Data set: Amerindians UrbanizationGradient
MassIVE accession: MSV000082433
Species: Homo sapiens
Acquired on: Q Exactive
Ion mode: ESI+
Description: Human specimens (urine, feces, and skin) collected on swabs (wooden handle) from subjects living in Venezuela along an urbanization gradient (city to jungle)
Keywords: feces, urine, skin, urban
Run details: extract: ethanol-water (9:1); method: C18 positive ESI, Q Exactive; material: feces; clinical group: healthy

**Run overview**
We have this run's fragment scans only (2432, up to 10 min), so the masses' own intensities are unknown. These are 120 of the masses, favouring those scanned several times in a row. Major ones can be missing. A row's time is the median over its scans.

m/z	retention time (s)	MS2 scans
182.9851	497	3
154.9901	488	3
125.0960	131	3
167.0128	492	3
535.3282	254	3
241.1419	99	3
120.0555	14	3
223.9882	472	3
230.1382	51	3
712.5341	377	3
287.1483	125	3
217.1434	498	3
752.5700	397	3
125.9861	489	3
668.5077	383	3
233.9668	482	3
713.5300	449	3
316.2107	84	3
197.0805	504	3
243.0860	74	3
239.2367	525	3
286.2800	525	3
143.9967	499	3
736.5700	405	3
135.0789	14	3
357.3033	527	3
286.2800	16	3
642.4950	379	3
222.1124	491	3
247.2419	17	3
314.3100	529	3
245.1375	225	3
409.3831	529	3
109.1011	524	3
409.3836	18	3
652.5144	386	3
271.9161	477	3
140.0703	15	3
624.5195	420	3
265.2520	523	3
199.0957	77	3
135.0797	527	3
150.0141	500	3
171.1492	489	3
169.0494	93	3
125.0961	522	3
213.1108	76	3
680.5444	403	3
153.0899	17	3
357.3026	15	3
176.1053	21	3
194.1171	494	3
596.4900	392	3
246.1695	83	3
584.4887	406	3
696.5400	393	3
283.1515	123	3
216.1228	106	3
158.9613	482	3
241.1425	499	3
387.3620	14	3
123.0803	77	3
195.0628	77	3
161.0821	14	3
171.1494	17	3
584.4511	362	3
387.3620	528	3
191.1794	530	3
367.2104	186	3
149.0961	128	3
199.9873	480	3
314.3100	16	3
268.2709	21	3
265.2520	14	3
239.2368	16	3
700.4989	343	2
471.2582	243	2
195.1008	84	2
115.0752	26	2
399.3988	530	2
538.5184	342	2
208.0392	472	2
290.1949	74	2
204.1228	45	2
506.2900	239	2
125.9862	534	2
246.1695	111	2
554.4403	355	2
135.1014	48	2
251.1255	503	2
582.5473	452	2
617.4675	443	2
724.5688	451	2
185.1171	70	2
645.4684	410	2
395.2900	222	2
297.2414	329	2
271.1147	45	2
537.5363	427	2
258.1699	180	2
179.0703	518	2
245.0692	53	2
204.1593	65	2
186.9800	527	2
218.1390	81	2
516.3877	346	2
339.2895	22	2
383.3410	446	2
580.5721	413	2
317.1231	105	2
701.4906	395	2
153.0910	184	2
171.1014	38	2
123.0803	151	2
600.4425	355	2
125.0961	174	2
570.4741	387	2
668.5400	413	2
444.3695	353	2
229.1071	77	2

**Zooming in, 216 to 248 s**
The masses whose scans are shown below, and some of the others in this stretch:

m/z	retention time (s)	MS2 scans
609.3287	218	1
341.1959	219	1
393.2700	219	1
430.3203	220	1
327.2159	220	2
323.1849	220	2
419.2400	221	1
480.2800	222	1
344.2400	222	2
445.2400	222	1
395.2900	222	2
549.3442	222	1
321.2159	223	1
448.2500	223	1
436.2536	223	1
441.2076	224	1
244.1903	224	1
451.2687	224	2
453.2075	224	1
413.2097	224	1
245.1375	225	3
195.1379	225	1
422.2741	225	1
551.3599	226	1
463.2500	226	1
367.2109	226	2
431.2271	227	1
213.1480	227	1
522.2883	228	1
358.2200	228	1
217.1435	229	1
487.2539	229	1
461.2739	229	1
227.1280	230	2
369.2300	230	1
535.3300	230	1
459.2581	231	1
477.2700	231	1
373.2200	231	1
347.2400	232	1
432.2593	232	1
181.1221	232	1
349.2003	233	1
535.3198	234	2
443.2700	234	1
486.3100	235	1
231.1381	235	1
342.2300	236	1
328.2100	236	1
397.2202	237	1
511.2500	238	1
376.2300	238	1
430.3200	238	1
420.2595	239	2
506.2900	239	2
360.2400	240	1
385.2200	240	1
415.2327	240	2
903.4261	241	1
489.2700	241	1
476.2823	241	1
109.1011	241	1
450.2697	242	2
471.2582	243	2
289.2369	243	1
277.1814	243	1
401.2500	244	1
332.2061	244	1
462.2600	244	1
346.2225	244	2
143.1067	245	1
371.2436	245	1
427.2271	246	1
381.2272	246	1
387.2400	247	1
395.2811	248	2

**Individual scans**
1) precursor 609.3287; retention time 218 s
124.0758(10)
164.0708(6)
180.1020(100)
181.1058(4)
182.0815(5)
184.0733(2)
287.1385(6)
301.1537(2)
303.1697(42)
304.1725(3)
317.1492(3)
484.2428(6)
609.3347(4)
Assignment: Assigned product ions: 303.1697 C17H23N2O3+, 180.1020 C10H14NO2+, 124.0758 C7H10NO+. Ion C33H45N4O7+, likely [M+H]+ of C33H44N4O7; structure open. (p = 0.86) Class: Tetrapyrroles and derivatives.

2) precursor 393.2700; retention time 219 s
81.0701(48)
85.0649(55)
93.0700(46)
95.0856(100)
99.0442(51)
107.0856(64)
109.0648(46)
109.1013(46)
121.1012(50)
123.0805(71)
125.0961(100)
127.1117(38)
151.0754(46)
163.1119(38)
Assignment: Small ions: 109.1013 C8H13+, 107.0856 C8H11+, 95.0856 C7H11+, 93.0700 C7H9+, 81.0701 C6H9+. Tentative formulas, best first: C17H37N4O6+ 0.16.

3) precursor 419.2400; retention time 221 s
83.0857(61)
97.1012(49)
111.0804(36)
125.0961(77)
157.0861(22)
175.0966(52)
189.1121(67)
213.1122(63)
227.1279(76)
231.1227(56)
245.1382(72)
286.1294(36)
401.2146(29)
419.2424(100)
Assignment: Small ions: 97.1012 C7H13+, 83.0857 C6H11+. Tentative formulas, best first: C19H35N2O8+ 0.09; C24H35O6+ 0.08.

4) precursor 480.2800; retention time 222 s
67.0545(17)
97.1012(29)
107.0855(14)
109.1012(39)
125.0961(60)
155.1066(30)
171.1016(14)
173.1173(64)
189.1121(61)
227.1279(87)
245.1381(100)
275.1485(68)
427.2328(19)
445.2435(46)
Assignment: Neutral losses: H2O + NH3 to 445.2435. Peaks explained: 445.2435 C22H37O9+, 275.1485 C13H23O6+, 245.1381 C12H21O5+, 227.1279 C12H19O4+, 189.1121 C9H17O4+, 173.1173 C9H17O3+. Best ion formula, uncertain: C22H42NO10+.

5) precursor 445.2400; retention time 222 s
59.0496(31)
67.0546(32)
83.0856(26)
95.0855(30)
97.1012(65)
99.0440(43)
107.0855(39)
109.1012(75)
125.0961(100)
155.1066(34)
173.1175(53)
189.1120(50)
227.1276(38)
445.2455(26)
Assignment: Ion C22H37O9+, likely [M+H]+ of C22H36O9; structure open. (p = 0.70)

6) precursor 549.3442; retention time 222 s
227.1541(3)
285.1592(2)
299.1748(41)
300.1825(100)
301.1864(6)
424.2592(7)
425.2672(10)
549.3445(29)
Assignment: Best ion formula, uncertain: C32H45N4O4+. This ion alone may not settle the call. (p = 0.52)

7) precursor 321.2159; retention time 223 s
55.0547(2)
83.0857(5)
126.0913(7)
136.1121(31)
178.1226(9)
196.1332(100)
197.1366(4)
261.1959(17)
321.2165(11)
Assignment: Neutral losses: C2H4O2 to 261.1959. Peaks explained: 261.1959 C16H25N2O+, 196.1332 C11H18NO2+, 136.1121 C9H14N+. Best ion formula, uncertain: C18H29N2O3+. (p = 0.81)

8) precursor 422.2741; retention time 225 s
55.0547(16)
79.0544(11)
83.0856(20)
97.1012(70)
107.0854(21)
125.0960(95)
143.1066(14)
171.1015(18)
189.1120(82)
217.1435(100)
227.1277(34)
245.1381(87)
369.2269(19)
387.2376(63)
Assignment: Neutral losses: H2O + NH3 to 387.2376. Fragments: 245.1381 C12H21O5+, 217.1435 C11H21O4+, 189.1120 C9H17O4+, 97.1012 C7H13+. Best ion formula, uncertain: C20H40NO8+.

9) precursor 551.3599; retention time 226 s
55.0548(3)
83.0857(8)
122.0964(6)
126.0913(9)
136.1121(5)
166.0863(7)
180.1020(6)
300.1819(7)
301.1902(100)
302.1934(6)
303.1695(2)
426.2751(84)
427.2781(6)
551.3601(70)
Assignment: Fragments: 426.2751 C25H36N3O3+, 301.1902 C18H25N2O2+, 126.0913 C7H12NO+. Best ion formula, uncertain: C32H47N4O4+. (p = 0.50)

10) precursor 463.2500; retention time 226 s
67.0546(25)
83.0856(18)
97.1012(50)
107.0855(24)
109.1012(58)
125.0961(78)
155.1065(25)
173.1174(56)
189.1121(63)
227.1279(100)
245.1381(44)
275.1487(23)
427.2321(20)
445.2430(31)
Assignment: Best ion formula, uncertain: C22H39O10+. This ion alone may not settle the call. (p = 0.52)

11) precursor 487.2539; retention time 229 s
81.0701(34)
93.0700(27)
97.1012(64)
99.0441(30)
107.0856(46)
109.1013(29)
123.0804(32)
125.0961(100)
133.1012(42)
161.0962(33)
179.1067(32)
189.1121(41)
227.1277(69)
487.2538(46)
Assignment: Best ion formula, uncertain: C24H39O10+.

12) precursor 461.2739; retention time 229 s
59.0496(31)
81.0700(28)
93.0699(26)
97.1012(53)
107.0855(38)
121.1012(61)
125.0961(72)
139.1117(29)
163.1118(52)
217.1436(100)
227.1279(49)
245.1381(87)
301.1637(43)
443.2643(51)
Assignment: Neutral losses: H2O to 443.2643. Assigned product ions: 245.1381 C12H21O5+, 217.1436 C11H21O4+, 97.1012 C7H13+. Ion C23H41O9+, likely [M+H]+ of C23H40O9; structure open. (p = 0.80)

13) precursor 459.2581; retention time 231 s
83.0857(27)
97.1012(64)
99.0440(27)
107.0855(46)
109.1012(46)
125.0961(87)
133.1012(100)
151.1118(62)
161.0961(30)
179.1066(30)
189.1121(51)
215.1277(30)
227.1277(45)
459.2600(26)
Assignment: Fragments: 227.1277 C12H19O4+, 189.1121 C9H17O4+, 151.1118 C10H15O+, 109.1012 C8H13+, 107.0855 C8H11+, 97.1012 C7H13+. Best ion formula, uncertain: C23H39O9+. (p = 0.83)

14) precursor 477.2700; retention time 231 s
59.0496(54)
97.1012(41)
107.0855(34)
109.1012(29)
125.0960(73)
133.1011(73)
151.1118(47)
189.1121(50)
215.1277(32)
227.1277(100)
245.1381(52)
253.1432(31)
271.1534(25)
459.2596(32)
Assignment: Neutral losses: H2O to 459.2596. Best ion formula, uncertain: C23H41O10+. This ion alone may not settle the call. (p = 0.74)

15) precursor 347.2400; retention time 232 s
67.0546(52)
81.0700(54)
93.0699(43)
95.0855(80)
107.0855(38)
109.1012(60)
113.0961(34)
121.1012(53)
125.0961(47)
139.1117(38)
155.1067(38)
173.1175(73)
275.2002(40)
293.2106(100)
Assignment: Peaks explained: 293.2106 C18H29O3+, 95.0855 C7H11+. Tentatively the lipid FA 18:1;O4 (C18H34O6, [M+H]+). (p = 0.51)

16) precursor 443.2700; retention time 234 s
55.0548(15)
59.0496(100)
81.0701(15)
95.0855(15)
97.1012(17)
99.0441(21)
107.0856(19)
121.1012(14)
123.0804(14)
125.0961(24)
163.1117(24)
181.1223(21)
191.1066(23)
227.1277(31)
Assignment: Small ions: 107.0856 C8H11+, 97.1012 C7H13+, 95.0855 C7H11+, 59.0496 C3H7O+, 55.0548 C4H7+.

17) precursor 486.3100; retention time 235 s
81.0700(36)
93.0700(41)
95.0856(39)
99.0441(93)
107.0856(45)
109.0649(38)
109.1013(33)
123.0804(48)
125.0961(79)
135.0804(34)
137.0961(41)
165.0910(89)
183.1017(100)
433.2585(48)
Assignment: Small ions: 109.1013 C8H13+, 107.0856 C8H11+, 95.0856 C7H11+, 93.0700 C7H9+, 81.0700 C6H9+.

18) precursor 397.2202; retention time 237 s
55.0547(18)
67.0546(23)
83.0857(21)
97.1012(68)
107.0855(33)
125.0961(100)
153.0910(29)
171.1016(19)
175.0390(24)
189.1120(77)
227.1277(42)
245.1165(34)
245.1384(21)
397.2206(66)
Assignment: Best ion formula, uncertain: C19H34NaO7+. This ion alone may not settle the call. (p = 0.69)

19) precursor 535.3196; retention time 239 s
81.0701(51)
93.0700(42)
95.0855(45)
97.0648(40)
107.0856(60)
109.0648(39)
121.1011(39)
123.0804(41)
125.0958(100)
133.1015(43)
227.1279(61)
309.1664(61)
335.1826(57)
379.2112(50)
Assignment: Small ions: 107.0856 C8H11+, 95.0855 C7H11+, 93.0700 C7H9+, 81.0701 C6H9+.

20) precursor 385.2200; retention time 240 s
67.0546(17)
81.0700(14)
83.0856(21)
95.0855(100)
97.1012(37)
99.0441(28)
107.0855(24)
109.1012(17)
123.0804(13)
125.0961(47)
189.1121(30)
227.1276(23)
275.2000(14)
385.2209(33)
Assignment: Best ion formula, uncertain: C20H33O7+. This ion alone may not settle the call. (p = 0.72)

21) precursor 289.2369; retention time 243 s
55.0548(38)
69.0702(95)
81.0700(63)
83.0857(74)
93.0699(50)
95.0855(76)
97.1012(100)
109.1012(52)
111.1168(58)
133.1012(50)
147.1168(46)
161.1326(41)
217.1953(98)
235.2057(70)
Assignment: Neutral losses: 3 H2O to 235.2057. Fragment formulas: 217.1953 C16H25+, 97.1012 C7H13+, 69.0702 C5H9+. Ion C16H33O4+, likely [M+H]+ of C16H32O4; structure open. (p = 0.99). Class: Fatty Acyls.
Ranked candidates for C16H32O4 [M+H]+: 10,16-dihydroxyhexadecanoic acid, O=C(O)CCCCCCCCC(O)CCCCCCO 13%; 9,16-dihydroxy-palmitic acid, O=C(O)CCCCCCCC(O)CCCCCCCO 5%; 11,16-dihydroxyhexadecanoic acid, O=C(O)CCCCCCCCCC(O)CCCCCO 3%; none of these 79%

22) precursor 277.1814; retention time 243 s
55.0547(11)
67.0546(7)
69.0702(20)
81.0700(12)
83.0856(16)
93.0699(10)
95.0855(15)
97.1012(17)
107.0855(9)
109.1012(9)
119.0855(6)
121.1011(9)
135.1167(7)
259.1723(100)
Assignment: Neutral losses: H2O to 259.1723. Assigned ions: 97.1012 C7H13+, 69.0702 C5H9+. Best ion formula, uncertain: C17H25O3+. (p = 0.87)

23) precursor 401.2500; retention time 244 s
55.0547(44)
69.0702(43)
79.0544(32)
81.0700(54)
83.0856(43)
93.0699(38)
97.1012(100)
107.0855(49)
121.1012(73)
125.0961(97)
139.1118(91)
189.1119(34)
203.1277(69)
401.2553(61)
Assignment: Peaks explained: 139.1118 C9H15O+, 97.1012 C7H13+. Ion C21H37O7+, likely [M+H]+ of C21H36O7; structure open. (p = 0.77).
Ranked candidates for C21H36O7 [M+H]+: Bonactin, CCC(O)CC1CCC(C(C)C(=O)OC(C)CC2CCC(C(C)C(=O)O)O2)O1 10%; none of these 90%

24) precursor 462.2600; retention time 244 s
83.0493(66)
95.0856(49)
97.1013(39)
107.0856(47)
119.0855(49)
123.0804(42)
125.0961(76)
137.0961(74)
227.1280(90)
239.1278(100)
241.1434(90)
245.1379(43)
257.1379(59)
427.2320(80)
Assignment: Best ion formula, uncertain: C22H37N3NaO6+. The call may need more than this one scan. (p = 0.64)

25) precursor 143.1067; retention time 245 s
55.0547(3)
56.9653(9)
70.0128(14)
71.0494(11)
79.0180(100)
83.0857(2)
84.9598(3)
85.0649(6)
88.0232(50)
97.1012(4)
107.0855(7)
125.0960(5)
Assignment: Fragment formulas: 107.0855 C8H11+, 97.1012 C7H13+, 85.0649 C5H9O+, 71.0494 C4H7O+. Ion C8H15O2+, likely [M+H]+ of C8H14O2; structure open. Much of the strong signal is not assigned to this ion.

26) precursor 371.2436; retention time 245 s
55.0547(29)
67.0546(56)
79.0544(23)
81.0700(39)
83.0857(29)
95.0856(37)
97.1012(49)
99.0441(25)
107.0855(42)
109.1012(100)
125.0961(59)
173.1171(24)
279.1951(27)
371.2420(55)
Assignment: Fragment formulas: 109.1012 C8H13+, 67.0546 C5H7+. Ion C20H35O6+, likely [M+H]+ of C20H34O6; structure open. (p = 0.78)

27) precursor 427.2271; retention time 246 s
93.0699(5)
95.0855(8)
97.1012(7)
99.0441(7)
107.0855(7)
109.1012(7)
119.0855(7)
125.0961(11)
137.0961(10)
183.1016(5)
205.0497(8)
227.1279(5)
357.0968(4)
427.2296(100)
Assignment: Small ions: 119.0855 C9H11+, 109.1012 C8H13+, 107.0855 C8H11+, 97.1012 C7H13+, 95.0855 C7H11+.

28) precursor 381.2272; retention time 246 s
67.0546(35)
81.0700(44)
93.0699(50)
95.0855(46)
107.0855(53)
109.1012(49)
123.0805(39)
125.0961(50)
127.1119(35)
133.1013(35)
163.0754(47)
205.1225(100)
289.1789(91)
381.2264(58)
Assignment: Tentative formulas, best first: C21H33O6+ 0.89; C22H29N4O2+ 0.09. Assuming C21H33O6+: assigned product ions: 289.1789 C18H25O3+, 205.1225 C13H17O2+, 163.0754 C10H11O2+, 109.1012 C8H13+, 107.0855 C8H11+, 93.0699 C7H9+. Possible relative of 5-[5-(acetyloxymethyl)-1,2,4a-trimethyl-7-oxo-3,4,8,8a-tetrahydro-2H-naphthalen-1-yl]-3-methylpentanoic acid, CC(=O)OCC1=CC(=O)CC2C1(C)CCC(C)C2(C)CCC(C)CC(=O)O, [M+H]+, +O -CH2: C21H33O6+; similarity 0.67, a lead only.

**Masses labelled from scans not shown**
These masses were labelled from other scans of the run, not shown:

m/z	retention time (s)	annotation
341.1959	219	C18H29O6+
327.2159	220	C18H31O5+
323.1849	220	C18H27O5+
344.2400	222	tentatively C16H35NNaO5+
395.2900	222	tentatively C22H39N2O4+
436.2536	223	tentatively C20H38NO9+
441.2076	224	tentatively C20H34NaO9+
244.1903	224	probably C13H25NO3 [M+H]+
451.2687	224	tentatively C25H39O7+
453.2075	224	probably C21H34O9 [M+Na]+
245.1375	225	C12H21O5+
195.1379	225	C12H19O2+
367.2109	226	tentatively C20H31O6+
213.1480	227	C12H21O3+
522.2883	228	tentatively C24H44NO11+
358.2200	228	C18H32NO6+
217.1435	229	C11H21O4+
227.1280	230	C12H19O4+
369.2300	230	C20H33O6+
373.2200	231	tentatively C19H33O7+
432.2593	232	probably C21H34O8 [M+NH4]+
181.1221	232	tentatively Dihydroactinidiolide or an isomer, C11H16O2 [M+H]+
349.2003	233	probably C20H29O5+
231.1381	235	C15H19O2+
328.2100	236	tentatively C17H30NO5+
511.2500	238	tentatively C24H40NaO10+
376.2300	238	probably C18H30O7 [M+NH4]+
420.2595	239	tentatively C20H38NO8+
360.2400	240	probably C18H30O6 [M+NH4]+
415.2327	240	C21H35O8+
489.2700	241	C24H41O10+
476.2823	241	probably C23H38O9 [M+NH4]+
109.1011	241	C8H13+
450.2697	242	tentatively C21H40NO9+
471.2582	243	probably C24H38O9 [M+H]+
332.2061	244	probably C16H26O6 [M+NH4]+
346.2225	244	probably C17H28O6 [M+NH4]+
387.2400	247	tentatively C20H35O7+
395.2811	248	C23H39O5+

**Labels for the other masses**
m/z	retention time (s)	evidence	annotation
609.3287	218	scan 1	probably C33H44N4O7 [M+H]+
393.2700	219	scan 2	not assigned
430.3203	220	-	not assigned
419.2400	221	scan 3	not assigned
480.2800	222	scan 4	tentatively C22H42NO10+
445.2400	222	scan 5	probably C22H36O9 [M+H]+
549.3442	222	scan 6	tentatively C32H45N4O4+
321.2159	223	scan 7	tentatively C18H29N2O3+
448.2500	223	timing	probably [M+NH4]+ of the molecule that gives 453.2075 (C21H34O9)
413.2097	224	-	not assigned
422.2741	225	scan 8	tentatively C20H40NO8+
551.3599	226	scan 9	tentatively C32H47N4O4+
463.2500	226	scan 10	tentatively C22H39O10+
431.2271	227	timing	probably [M+H]+ of the molecule that gives 453.2075 (C21H34O9)
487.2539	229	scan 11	tentatively C24H39O10+
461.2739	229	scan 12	probably C23H40O9 [M+H]+
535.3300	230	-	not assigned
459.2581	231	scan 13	tentatively C23H39O9+
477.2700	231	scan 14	tentatively C23H41O10+
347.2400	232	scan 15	tentatively FA 18:1;O4, C18H34O6 [M+H]+
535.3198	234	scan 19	not assigned
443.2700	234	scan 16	not assigned
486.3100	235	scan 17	not assigned
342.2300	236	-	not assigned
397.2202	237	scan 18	tentatively C19H34NaO7+
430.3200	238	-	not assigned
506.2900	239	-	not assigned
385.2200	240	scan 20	tentatively C20H33O7+
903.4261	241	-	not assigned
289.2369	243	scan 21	probably C16H32O4 [M+H]+
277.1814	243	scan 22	tentatively C17H25O3+
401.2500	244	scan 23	probably C21H36O7 [M+H]+
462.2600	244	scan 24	tentatively C22H37N3NaO6+
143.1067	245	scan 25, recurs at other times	probably C8H14O2 [M+H]+ (the spectrum may be mixed) (perhaps background, or a peak's tail)
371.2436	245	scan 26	probably C20H34O6 [M+H]+
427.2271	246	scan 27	not assigned
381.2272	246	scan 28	not assigned

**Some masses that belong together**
- At 224 s, 3 masses probably come from one molecule, C21H34O9: 453.2075 [M+Na]+, 431.2271 [M+H]+ and 448.2500 [M+NH4]+.